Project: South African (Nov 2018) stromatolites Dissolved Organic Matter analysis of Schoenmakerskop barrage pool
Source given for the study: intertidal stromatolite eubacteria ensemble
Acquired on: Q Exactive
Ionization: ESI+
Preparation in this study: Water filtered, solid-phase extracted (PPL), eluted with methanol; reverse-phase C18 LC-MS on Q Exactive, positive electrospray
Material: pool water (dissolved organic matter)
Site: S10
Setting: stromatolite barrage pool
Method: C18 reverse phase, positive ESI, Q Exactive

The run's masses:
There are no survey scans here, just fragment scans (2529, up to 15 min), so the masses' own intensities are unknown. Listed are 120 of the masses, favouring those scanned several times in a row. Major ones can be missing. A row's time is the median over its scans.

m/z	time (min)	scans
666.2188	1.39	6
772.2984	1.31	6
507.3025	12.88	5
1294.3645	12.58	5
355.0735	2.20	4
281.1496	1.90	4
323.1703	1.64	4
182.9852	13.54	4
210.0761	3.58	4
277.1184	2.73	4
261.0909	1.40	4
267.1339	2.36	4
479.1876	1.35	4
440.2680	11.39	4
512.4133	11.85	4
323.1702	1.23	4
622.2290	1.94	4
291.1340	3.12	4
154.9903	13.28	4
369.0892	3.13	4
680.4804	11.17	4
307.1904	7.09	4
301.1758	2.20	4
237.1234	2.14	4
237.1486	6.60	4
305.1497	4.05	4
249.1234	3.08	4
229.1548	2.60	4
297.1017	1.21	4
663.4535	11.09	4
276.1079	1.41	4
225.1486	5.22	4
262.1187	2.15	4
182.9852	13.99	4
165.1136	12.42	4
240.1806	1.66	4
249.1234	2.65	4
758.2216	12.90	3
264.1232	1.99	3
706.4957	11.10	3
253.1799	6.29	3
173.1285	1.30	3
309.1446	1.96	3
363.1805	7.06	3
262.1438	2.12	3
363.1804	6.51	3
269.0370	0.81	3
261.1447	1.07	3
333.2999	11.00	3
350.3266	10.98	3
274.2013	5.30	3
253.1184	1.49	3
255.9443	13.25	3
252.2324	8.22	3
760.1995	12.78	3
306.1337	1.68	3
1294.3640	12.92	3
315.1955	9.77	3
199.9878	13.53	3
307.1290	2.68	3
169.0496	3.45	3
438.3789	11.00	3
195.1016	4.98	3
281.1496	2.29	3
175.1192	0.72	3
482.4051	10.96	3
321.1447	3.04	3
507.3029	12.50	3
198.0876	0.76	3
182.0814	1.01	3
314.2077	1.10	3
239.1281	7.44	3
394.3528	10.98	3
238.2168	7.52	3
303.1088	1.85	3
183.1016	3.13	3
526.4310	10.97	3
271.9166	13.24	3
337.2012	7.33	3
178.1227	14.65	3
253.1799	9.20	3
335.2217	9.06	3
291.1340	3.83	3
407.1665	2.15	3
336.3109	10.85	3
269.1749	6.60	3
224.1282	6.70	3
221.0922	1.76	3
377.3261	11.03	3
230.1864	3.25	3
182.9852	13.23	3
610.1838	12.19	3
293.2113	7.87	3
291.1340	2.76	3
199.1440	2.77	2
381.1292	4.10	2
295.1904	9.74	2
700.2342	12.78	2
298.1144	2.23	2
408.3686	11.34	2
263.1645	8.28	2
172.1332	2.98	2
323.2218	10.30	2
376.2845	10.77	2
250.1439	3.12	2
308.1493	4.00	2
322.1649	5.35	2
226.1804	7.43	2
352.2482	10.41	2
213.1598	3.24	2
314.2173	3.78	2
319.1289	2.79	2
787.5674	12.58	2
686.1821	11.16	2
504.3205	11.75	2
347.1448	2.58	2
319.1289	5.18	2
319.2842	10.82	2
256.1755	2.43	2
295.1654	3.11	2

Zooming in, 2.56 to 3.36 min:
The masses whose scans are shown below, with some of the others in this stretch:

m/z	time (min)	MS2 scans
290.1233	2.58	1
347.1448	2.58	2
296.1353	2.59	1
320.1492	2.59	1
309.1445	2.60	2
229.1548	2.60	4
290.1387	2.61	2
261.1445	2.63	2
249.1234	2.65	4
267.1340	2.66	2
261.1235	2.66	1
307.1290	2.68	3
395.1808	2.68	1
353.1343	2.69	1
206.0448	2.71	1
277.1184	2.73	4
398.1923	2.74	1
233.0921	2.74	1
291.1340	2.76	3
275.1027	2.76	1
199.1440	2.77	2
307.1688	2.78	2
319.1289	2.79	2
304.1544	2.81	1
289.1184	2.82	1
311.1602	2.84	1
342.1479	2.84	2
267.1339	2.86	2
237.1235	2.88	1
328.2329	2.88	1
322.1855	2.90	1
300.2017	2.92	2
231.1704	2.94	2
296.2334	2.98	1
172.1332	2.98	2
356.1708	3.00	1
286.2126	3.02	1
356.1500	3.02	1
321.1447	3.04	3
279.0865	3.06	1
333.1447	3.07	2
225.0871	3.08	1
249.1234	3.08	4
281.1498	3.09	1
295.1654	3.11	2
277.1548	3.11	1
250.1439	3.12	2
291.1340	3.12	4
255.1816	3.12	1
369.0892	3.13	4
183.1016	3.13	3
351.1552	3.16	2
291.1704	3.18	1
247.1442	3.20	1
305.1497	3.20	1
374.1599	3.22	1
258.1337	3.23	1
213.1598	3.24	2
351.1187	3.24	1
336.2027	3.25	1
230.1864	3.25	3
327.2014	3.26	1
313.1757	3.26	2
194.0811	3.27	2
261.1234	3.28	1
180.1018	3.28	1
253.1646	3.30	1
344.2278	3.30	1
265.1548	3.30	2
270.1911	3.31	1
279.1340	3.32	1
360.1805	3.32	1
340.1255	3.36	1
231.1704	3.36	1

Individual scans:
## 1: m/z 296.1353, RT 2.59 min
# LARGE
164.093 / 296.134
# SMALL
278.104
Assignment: Ion C12H18N5O4+, likely [M+H]+ of C12H17N5O4; structure open. Confidence 0.98. Likely class: Purine nucleosides.
Ranked candidates for C12H17N5O4 [M+H]+:
  N6,N6-Dimethyladenosine, CN(C)c1ncnc2c1ncn2C1OC(CO)C(O)C1O 0.11
  n6-ethyladenosine, CCNc1ncnc2c1ncn2C1OC(CO)C(O)C1O 0.07
  none of these 0.82
Fragment ions:
  164.093 C7H10N5+
  296.134 precursor

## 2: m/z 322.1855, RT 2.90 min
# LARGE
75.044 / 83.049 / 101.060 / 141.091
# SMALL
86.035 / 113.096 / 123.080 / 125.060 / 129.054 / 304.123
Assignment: Ion C14H28NO7+, likely [M+NH4]+ of C14H24O7; structure open. Confidence 0.95.
Fragment ions:
  75.044 C3H7O2+
  83.049 C5H7O+
  101.060 C5H9O2+
  113.096 C7H13O+
  123.080 C8H11O+
  125.060 C7H9O2+
  129.054 C6H9O3+
  141.091 C8H13O2+

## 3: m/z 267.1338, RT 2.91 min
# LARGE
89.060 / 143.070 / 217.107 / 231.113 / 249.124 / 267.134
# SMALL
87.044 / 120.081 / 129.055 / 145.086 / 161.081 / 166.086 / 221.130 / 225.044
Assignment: Tentatively H-Thr-Phe-OH, CC(O)C(N)C(=O)NC(Cc1ccccc1)C(=O)O or a related isomer (C13H18N2O4, [M+H]+). Confidence 0.50.
Ranked candidates for C13H18N2O4 [M+H]+:
  H-Thr-Phe-OH, CC(O)C(N)C(=O)NC(Cc1ccccc1)C(=O)O 0.10
  none of these 0.90
Fragment ions:
  87.044 C4H7O2+
  89.060 C4H9O2+
  120.081 C8H10N+
  129.055 C6H9O3+
  143.070 C7H11O3+
  145.086 C7H13O3+
  161.081 C7H13O4+
  166.086 C9H12NO2+
  231.113 C13H15N2O2+
  249.124 C13H17N2O3+
  267.134 precursor

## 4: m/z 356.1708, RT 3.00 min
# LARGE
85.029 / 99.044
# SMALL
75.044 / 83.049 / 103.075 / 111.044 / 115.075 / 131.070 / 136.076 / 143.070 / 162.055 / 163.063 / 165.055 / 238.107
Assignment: Ion formula C17H26NO7+; adduct and structure open. Confidence 0.98.
Fragment ions:
  75.044 C3H7O2+
  83.049 C5H7O+
  85.029 C4H5O2+
  99.044 C5H7O2+
  103.075 C5H11O2+
  111.044 C6H7O2+
  115.075 C6H11O2+
  131.070 C6H11O3+
  136.076 C8H10NO+
  143.070 C7H11O3+
  162.055 C9H8NO2+
  165.055 C9H9O3+
  238.107 C12H16NO4+

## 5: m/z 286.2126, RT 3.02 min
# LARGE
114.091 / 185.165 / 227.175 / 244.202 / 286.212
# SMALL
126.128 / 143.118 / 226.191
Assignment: Ion C14H28N3O3+, likely [M+H]+ of C14H27N3O3; structure open. Confidence 0.98. Likely class: Carboxylic acids and derivatives.
Ranked candidates for C14H27N3O3 [M+H]+:
  CC(=O)NCCCCN(CCCCNC(C)=O)C(C)=O (in silico) 0.11
  6-acetamido-N-(4-acetamidobutyl)hexanamide, CC(=O)NCCCCCC(=O)NCCCCNC(C)=O 0.06
  CC(=O)NCCCCNCCCCN(C(C)=O)C(C)=O (in silico) 0.05
  none of these 0.78
Fragment ions:
  114.091 C6H12NO+
  126.128 C8H16N+
  143.118 C7H15N2O+
  185.165 C10H21N2O+
  226.191 C12H24N3O+
  227.175 C12H23N2O2+
  244.202 C12H26N3O2+
  286.212 precursor

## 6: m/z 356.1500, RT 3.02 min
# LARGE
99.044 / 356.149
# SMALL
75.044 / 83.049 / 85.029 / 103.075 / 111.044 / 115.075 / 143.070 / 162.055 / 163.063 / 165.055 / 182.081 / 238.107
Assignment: Ion formula C20H22NO5+; adduct and structure open. Confidence 0.99.
Fragment ions:
  75.044 C3H7O2+
  83.049 C5H7O+
  85.029 C4H5O2+
  99.044 C5H7O2+
  103.075 C5H11O2+
  111.044 C6H7O2+
  115.075 C6H11O2+
  143.070 C7H11O3+
  162.055 C9H8NO2+
  165.055 C9H9O3+
  182.081 C9H12NO3+
  238.107 C12H16NO4+
  356.149 precursor

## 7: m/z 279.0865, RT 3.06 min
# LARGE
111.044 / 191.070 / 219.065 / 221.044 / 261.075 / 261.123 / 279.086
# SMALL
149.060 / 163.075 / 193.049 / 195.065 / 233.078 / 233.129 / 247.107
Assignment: Ion formula C14H15O6+; adduct and structure open. Confidence 1.00.
Fragment ions:
  111.044 C6H7O2+
  149.060 C9H9O2+
  163.075 C10H11O2+
  191.070 C11H11O3+
  193.049 C10H9O4+
  195.065 C10H11O4+
  219.065 C12H11O4+
  221.044 C11H9O5+
  279.086 precursor

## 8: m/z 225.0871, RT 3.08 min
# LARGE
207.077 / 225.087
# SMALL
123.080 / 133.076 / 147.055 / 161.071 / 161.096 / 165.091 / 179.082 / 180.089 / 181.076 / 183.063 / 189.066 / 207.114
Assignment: Ion C10H13N2O4+, likely [M+H]+ of C10H12N2O4; structure open. Confidence 0.92.
Fragment ions:
  123.080 C8H11O+
  133.076 C8H9N2+
  147.055 C8H7N2O+
  161.071 C9H9N2O+
  179.082 C9H11N2O2+
  180.089 C9H12N2O2+•
  189.066 C10H9N2O2+
  207.077 C10H11N2O3+
  225.087 precursor

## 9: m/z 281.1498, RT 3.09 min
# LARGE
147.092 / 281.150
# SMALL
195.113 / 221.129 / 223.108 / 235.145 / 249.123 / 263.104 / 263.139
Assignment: Best ion formula, uncertain: C14H21N2O4+. Confidence 0.84.
Fragment ions:
  147.092 C9H11N2+
  195.113 C10H15N2O2+
  221.129 C12H17N2O2+
  223.108 C11H15N2O3+
  235.145 C13H19N2O2+
  249.123 C13H17N2O3+
  263.139 C14H19N2O3+
  281.150 precursor

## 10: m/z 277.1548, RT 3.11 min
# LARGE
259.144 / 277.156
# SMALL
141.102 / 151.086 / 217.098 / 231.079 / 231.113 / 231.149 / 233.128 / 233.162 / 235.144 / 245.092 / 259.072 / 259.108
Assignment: Ion formula C15H21N2O3+; adduct and structure open. Confidence 0.97.
Fragment ions:
  141.102 C7H13N2O+
  151.086 C8H11N2O+
  217.098 C12H13N2O2+
  231.113 C13H15N2O2+
  231.149 C14H19N2O+
  233.128 C13H17N2O2+
  235.144 C13H19N2O2+
  259.144 C15H19N2O2+
  277.156 precursor

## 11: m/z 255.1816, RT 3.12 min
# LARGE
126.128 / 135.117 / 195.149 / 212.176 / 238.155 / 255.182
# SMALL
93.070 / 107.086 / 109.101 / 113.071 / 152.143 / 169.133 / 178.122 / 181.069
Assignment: Ion C12H23N4O2+, likely [M+H]+ of C12H22N4O2; structure open. Confidence 0.90.
Ranked candidates for C12H22N4O2 [M+H]+:
  CC1(C)C2CCC1(C)C(NC(N)=O)C2NC(N)=O 0.28
  CC1NC(=O)NC1CCCCC1NC(=O)NC1C (in silico) 0.04
  none of these 0.68
Fragment ions:
  93.070 C7H9+
  107.086 C8H11+
  109.101 C8H13+
  113.071 C5H9N2O+
  126.128 C8H16N+
  135.117 C10H15+
  152.143 C10H18N+
  169.133 C9H17N2O+
  178.122 C11H16NO+
  195.149 C11H19N2O+
  212.176 C11H22N3O+
  238.155 C12H20N3O2+
  255.182 precursor

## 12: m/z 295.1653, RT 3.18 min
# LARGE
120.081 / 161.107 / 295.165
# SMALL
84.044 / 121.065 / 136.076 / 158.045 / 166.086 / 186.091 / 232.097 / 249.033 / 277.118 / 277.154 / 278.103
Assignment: Ion formula C15H23N2O4+; adduct and structure open. Confidence 0.99.
Fragment ions:
  84.044 C4H6NO+
  120.081 C8H10N+
  121.065 C8H9O+
  136.076 C8H10NO+
  158.045 C6H8NO4+
  161.107 C10H13N2+
  166.086 C9H12NO2+
  186.091 C12H12NO+
  232.097 C13H14NO3+
  277.154 C15H21N2O3+
  295.165 precursor

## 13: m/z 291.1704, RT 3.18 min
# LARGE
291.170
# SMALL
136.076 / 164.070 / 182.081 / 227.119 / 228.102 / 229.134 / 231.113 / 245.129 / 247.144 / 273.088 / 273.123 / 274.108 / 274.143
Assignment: Best ion formula, uncertain: C16H23N2O3+. The call may need more than this one scan. Confidence 0.83.
Fragment ions:
  136.076 C8H10NO+
  164.070 C9H10NO2+
  182.081 C9H12NO3+
  228.102 C14H14NO2+
  229.134 C14H17N2O+
  231.113 C13H15N2O2+
  245.129 C14H17N2O2+
  247.144 C14H19N2O2+
  274.143 C16H20NO3+
  291.170 precursor

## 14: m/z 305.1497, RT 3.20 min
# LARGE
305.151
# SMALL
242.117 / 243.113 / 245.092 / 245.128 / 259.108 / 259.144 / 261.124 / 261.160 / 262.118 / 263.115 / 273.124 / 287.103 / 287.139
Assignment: Ion C16H21N2O4+, likely [M+H]+ of C16H20N2O4; structure open. Confidence 0.74.
Fragment ions:
  242.117 C15H16NO2+
  243.113 C14H15N2O2+
  245.092 C13H13N2O3+
  245.128 C14H17N2O2+
  259.108 C14H15N2O3+
  259.144 C15H19N2O2+
  261.124 C14H17N2O3+
  261.160 C15H21N2O2+
  263.115 C14H17NO4+•
  273.124 C15H17N2O3+
  287.139 C16H19N2O3+
  305.151 precursor

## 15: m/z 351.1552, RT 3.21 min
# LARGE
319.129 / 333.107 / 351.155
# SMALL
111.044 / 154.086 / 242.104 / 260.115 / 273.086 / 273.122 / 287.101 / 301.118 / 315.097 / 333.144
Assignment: Ion formula C17H23N2O6+; adduct and structure open. Confidence 0.94.
Fragment ions:
  111.044 C6H7O2+
  154.086 C8H12NO2+
  273.086 C14H13N2O4+
  301.118 C16H17N2O4+
  319.129 C16H19N2O5+
  333.144 C17H21N2O5+
  351.155 precursor

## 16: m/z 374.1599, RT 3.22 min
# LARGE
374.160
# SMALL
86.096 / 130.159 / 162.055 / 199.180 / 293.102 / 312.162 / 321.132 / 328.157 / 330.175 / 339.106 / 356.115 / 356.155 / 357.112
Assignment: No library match. No formula scored well. Fragments with one fitting formula: 130.159 C8H20N+, 86.096 C5H12N+. Often a marker: 86.096 (leucine or isoleucine immonium); isomers are possible.

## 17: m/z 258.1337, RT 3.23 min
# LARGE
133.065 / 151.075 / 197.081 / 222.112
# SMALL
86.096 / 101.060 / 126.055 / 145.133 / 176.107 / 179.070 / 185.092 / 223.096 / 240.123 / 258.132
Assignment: Ion formula C12H20NO5+; adduct and structure open. Confidence 1.00.
Fragment ions:
  86.096 C5H12N+
  101.060 C5H9O2+
  126.055 C6H8NO2+
  133.065 C9H9O+
  151.075 C9H11O2+
  176.107 C11H14NO+
  179.070 C10H11O3+
  197.081 C10H13O4+
  222.112 C12H16NO3+
  223.096 C12H15O4+
  240.123 C12H18NO4+
  258.132 precursor

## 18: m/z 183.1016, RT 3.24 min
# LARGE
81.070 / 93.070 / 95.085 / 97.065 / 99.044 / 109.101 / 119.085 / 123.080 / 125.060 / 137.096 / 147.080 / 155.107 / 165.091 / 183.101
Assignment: Ion formula C10H15O3+; adduct and structure open. Confidence 1.00.
Fragment ions:
  81.070 C6H9+
  93.070 C7H9+
  95.085 C7H11+
  97.065 C6H9O+
  99.044 C5H7O2+
  109.101 C8H13+
  119.085 C9H11+
  123.080 C8H11O+
  125.060 C7H9O2+
  137.096 C9H13O+
  147.080 C10H11O+
  155.107 C9H15O2+
  165.091 C10H13O2+
  183.101 precursor

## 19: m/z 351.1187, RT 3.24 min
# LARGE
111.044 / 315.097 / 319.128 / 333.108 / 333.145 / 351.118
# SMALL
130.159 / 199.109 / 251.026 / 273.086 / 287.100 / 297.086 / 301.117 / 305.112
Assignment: Ion formula C16H19N2O7+; adduct and structure open. Confidence 0.90.
Fragment ions:
  111.044 C6H7O2+
  273.086 C14H13N2O4+
  297.086 C16H13N2O4+
  315.097 C16H15N2O5+
  333.108 C16H17N2O6+
  351.118 precursor

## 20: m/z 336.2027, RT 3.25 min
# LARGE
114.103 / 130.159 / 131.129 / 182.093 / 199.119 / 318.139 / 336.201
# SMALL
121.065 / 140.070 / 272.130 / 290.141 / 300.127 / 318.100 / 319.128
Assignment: Ion C16H26N5O3+, likely [M+H]+ of C16H25N5O3; structure open. Confidence 0.95.
Ranked candidates for C16H25N5O3 [M+H]+:
  N=C(N)NCCCCNC(=O)CC(=O)NCCc1ccc(O)cc1 (in silico) 0.18
  none of these 0.82
Fragment ions:
  114.103 C5H12N3+
  121.065 C8H9O+
  130.159 C8H20N+
  131.129 C5H15N4+
  140.070 C7H10NO2+
  182.093 C8H12N3O2+
  199.119 C8H15N4O2+
  336.201 precursor

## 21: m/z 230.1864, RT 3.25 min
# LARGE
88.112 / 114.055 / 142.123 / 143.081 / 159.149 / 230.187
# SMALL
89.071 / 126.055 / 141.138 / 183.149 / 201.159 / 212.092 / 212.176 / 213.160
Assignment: Ion C11H24N3O2+, likely [M+H]+ of C11H23N3O2; structure open. Confidence 0.99. Likely class: Carboxylic acids and derivatives.
Fragment ions:
  88.112 C5H14N+
  89.071 C3H9N2O+
  114.055 C5H8NO2+
  126.055 C6H8NO2+
  141.138 C8H17N2+
  142.123 C8H16NO+
  143.081 C6H11N2O2+
  159.149 C8H19N2O+
  183.149 C10H19N2O+
  201.159 C10H21N2O2+
  212.176 C11H22N3O+
  213.160 C11H21N2O2+
  230.187 precursor

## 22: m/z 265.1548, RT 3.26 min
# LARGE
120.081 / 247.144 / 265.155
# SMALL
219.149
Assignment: Ion C14H21N2O3+, likely [M+H]+ of C14H20N2O3; structure open. Confidence 0.96. Likely class: Carboxylic acids and derivatives.
Fragment ions:
  120.081 C8H10N+
  219.149 C13H19N2O+
  247.144 C14H19N2O2+
  265.155 precursor

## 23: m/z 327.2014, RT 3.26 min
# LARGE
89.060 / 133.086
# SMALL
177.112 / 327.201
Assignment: Ion formula C14H31O8+; adduct and structure open. Confidence 1.00. Likely class: Organooxygen compounds.
Fragment ions:
  89.060 C4H9O2+
  133.086 C6H13O3+
  177.112 C8H17O4+
  327.201 precursor

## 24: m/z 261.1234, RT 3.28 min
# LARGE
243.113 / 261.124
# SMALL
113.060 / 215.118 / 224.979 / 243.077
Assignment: Ion C14H17N2O3+, likely [M+H]+ of C14H16N2O3; structure open. Confidence 0.81.
Fragment ions:
  113.060 C6H9O2+
  215.118 C13H15N2O+
  243.113 C14H15N2O2+
  261.124 precursor

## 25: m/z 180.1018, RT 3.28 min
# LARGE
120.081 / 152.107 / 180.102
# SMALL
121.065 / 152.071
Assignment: Ion C10H14NO2+, likely [M+H]+ of C10H13NO2; structure open. Confidence 0.93.
Ranked candidates for C10H13NO2 [M+H]+:
  Methyl l-phenylalaninate, COC(=O)C(N)Cc1ccccc1 0.15
  none of these 0.85
Fragment ions:
  120.081 C8H10N+
  121.065 C8H9O+
  152.071 C8H10NO2+
  152.107 C9H14NO+
  180.102 precursor

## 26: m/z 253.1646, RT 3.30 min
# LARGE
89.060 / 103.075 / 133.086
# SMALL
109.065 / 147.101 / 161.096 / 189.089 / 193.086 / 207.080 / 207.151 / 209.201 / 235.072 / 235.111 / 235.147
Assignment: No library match. Formula candidates: C11H25O6+ 0.65. Top candidate: [M+H]+ of C11H24O6. Assuming C11H25O6+: assigned ions: 147.101 C7H15O3+, 133.086 C6H13O3+, 109.065 C7H9O+, 103.075 C5H11O2+, 89.060 C4H9O2+.

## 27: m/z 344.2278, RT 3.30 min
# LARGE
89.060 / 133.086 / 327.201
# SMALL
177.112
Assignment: [M+NH4]+ of C14H30O8, probably heptaethylene glycol, OCCOCCOCCOCCOCCOCCOCCO. Confidence 0.80. Likely class: Organooxygen compounds.
Ranked candidates for C14H30O8 [M+NH4]+:
  heptaethylene glycol, OCCOCCOCCOCCOCCOCCOCCO 0.80
  none of these 0.20
Fragment ions:
  89.060 C4H9O2+ (*CCOCCO)
  133.086 C6H13O3+ (*CCOCCOCCO)
  177.112 C8H17O4+ (*CCOCCOCCOCCO)
  327.201 C14H31O8+

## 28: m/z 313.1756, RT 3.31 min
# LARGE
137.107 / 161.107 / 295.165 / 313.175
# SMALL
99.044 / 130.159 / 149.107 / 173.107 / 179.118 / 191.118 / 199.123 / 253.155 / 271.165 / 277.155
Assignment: Ion C15H25N2O5+, likely [M+H]+ of C15H24N2O5; structure open. Confidence 0.99. Likely class: Benzene and substituted derivatives.
Ranked candidates for C15H24N2O5 [M+H]+:
  CC(=O)Nc1cc(C)c(C)cc1NCC(O)C(O)C(O)CO (in silico) 0.21
  none of these 0.79
Fragment ions:
  99.044 C5H7O2+
  130.159 C8H20N+
  137.107 C8H13N2+
  149.107 C9H13N2+
  161.107 C10H13N2+
  179.118 C10H15N2O+
  191.118 C11H15N2O+
  199.123 C13H15N2+
  253.155 C13H21N2O3+
  271.165 C13H23N2O4+
  277.155 C15H21N2O3+
  295.165 C15H23N2O4+
  313.175 precursor

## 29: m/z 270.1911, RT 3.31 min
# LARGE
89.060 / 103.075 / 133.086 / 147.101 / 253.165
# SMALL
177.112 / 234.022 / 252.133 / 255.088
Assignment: [M+NH4]+ of C11H24O6: 2,5,8,11,14-Pentaoxahexadecan-16-ol, COCCOCCOCCOCCOCCO. Confidence 0.94. Likely class: Organooxygen compounds.
Ranked candidates for C11H24O6 [M+NH4]+:
  2,5,8,11,14-Pentaoxahexadecan-16-ol, COCCOCCOCCOCCOCCO 0.94
  none of these 0.06
Fragment ions:
  89.060 C4H9O2+
  103.075 C5H11O2+ (*CCOCCOC)
  133.086 C6H13O3+
  147.101 C7H15O3+ (*CCOCCOCCOC)
  177.112 C8H17O4+
  253.165 C11H25O6+

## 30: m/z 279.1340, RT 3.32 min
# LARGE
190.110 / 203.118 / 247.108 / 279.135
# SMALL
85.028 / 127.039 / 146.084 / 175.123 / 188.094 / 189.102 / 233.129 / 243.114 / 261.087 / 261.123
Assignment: Ion C14H19N2O4+, likely [M+H]+ of C14H18N2O4; structure open. Confidence 0.86.
Ranked candidates for C14H18N2O4 [M+H]+:
  COCC(=O)N(c1c(C)cccc1C)N1CCOC1=O 0.18
  none of these 0.82
Fragment ions:
  85.028 C4H5O2+
  127.039 C6H7O3+
  175.123 C11H15N2+
  188.094 C11H12N2O+•
  189.102 C11H13N2O+
  190.110 C11H14N2O+•
  203.118 C12H15N2O+
  233.129 C13H17N2O2+
  247.108 C13H15N2O3+
  261.123 C14H17N2O3+
  279.135 precursor

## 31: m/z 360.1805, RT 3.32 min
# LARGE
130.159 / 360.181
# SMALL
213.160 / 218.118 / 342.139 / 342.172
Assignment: Best ion formula, uncertain: C20H26NO5+. Confidence 0.51.
Fragment ions:
  130.159 C8H20N+
  218.118 C13H16NO2+
  360.181 precursor

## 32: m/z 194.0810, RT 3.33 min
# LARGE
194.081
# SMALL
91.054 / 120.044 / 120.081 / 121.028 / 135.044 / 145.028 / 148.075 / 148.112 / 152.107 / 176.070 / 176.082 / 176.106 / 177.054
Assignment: Ion formula C10H12NO3+; adduct and structure open. Confidence 0.99.
Fragment ions:
  91.054 C7H7+
  120.044 C7H6NO+
  120.081 C8H10N+
  121.028 C7H5O2+
  135.044 C8H7O2+
  145.028 C9H5O2+
  148.075 C9H10NO+
  176.070 C10H10NO2+
  177.054 C10H9O3+
  194.081 precursor

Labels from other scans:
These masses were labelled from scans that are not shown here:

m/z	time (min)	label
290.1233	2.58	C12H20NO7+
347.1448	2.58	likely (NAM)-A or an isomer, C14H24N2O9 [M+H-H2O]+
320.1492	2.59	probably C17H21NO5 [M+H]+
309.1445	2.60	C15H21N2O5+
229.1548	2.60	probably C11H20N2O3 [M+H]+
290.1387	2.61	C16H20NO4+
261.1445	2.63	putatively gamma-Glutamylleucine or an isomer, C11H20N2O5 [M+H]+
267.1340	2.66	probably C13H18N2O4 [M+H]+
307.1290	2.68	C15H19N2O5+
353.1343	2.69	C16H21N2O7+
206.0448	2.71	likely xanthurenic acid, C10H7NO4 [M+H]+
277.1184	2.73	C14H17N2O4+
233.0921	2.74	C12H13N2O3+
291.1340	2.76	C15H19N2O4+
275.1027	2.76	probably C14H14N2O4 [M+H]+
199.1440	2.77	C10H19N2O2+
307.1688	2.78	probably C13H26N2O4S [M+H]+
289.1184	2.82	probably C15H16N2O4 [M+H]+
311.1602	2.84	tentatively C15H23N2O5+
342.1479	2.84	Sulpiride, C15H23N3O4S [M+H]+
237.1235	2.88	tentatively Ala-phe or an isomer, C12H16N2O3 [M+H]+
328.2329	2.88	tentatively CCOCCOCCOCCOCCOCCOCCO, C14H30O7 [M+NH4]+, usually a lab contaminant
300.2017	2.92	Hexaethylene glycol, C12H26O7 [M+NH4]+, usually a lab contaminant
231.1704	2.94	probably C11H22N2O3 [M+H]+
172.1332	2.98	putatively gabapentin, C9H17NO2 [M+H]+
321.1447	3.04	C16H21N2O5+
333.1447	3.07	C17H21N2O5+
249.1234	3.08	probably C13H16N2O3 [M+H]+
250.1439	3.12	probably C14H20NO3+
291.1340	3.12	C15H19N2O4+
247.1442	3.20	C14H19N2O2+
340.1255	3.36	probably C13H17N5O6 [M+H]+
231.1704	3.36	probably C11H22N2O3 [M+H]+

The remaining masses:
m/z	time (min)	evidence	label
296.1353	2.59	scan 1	probably C12H17N5O4 [M+H]+
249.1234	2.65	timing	probably [M+H-H2O]+ of the molecule that gives 267.1340 (C13H18N2O4)
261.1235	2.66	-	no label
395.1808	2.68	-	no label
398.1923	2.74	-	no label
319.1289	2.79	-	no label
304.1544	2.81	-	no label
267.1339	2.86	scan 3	tentatively H-Thr-Phe-OH or an isomer, C13H18N2O4 [M+H]+
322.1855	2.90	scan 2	probably C14H24O7 [M+NH4]+
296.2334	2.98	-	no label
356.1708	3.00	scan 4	C17H26NO7+
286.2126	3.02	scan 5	probably C14H27N3O3 [M+H]+
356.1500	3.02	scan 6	C20H22NO5+
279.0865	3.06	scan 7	C14H15O6+
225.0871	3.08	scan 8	probably C10H12N2O4 [M+H]+
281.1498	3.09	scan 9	tentatively C14H21N2O4+
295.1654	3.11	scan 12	C15H23N2O4+
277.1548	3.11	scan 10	C15H21N2O3+
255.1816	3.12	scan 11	probably C12H22N4O2 [M+H]+
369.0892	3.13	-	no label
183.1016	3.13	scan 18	C10H15O3+
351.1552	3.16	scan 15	C17H23N2O6+
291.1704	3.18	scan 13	tentatively C16H23N2O3+
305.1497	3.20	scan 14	probably C16H20N2O4 [M+H]+
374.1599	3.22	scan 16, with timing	probably [M+K]+ of the molecule that gives 336.2027 (C16H25N5O3)
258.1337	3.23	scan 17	C12H20NO5+
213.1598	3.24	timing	probably [M+H-NH3]+ of the molecule that gives 230.1864 (C11H23N3O2)
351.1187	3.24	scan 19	C16H19N2O7+
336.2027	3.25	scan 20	probably C16H25N5O3 [M+H]+
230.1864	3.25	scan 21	probably C11H23N3O2 [M+H]+
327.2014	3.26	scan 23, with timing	probably [M+H]+ of the molecule that gives 344.2278 (likely heptaethylene glycol), usually a lab contaminant
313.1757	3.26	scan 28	probably C15H24N2O5 [M+H]+
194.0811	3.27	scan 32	C10H12NO3+
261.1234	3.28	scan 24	probably C14H16N2O3 [M+H]+
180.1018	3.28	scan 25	probably C10H13NO2 [M+H]+
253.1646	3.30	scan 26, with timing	probably [M+H]+ of the molecule that gives 270.1911 (2,5,8,11,14-Pentaoxahexadecan-16-ol), usually a lab contaminant
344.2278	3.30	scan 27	likely heptaethylene glycol, C14H30O8 [M+NH4]+, usually a lab contaminant
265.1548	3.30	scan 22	probably C14H20N2O3 [M+H]+
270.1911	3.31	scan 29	2,5,8,11,14-Pentaoxahexadecan-16-ol, C11H24O6 [M+NH4]+, usually a lab contaminant
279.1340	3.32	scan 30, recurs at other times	probably C14H18N2O4 [M+H]+ (perhaps background, or a peak's tail)
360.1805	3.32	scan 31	tentatively C20H26NO5+

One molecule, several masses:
- At 2.66 min, 2 masses probably come from one molecule, C13H18N2O4: 267.1340 [M+H]+ and 249.1234 [M+H-H2O]+.
- At 3.25 min, 2 masses probably come from one molecule, C16H25N5O3: 336.2027 [M+H]+ and 374.1599 [M+K]+.
- At 3.25 min, 2 masses probably come from one molecule, C11H23N3O2: 230.1864 [M+H]+ and 213.1598 [M+H-NH3]+.
- At 3.30 min, 2 masses probably come from one molecule, likely heptaethylene glycol (C14H30O8), usually a lab contaminant: 344.2278 [M+NH4]+ and 327.2014 [M+H]+.
- At 3.31 min, 2 masses probably come from one molecule, 2,5,8,11,14-Pentaoxahexadecan-16-ol (C11H24O6), usually a lab contaminant: 270.1911 [M+NH4]+ and 253.1646 [M+H]+.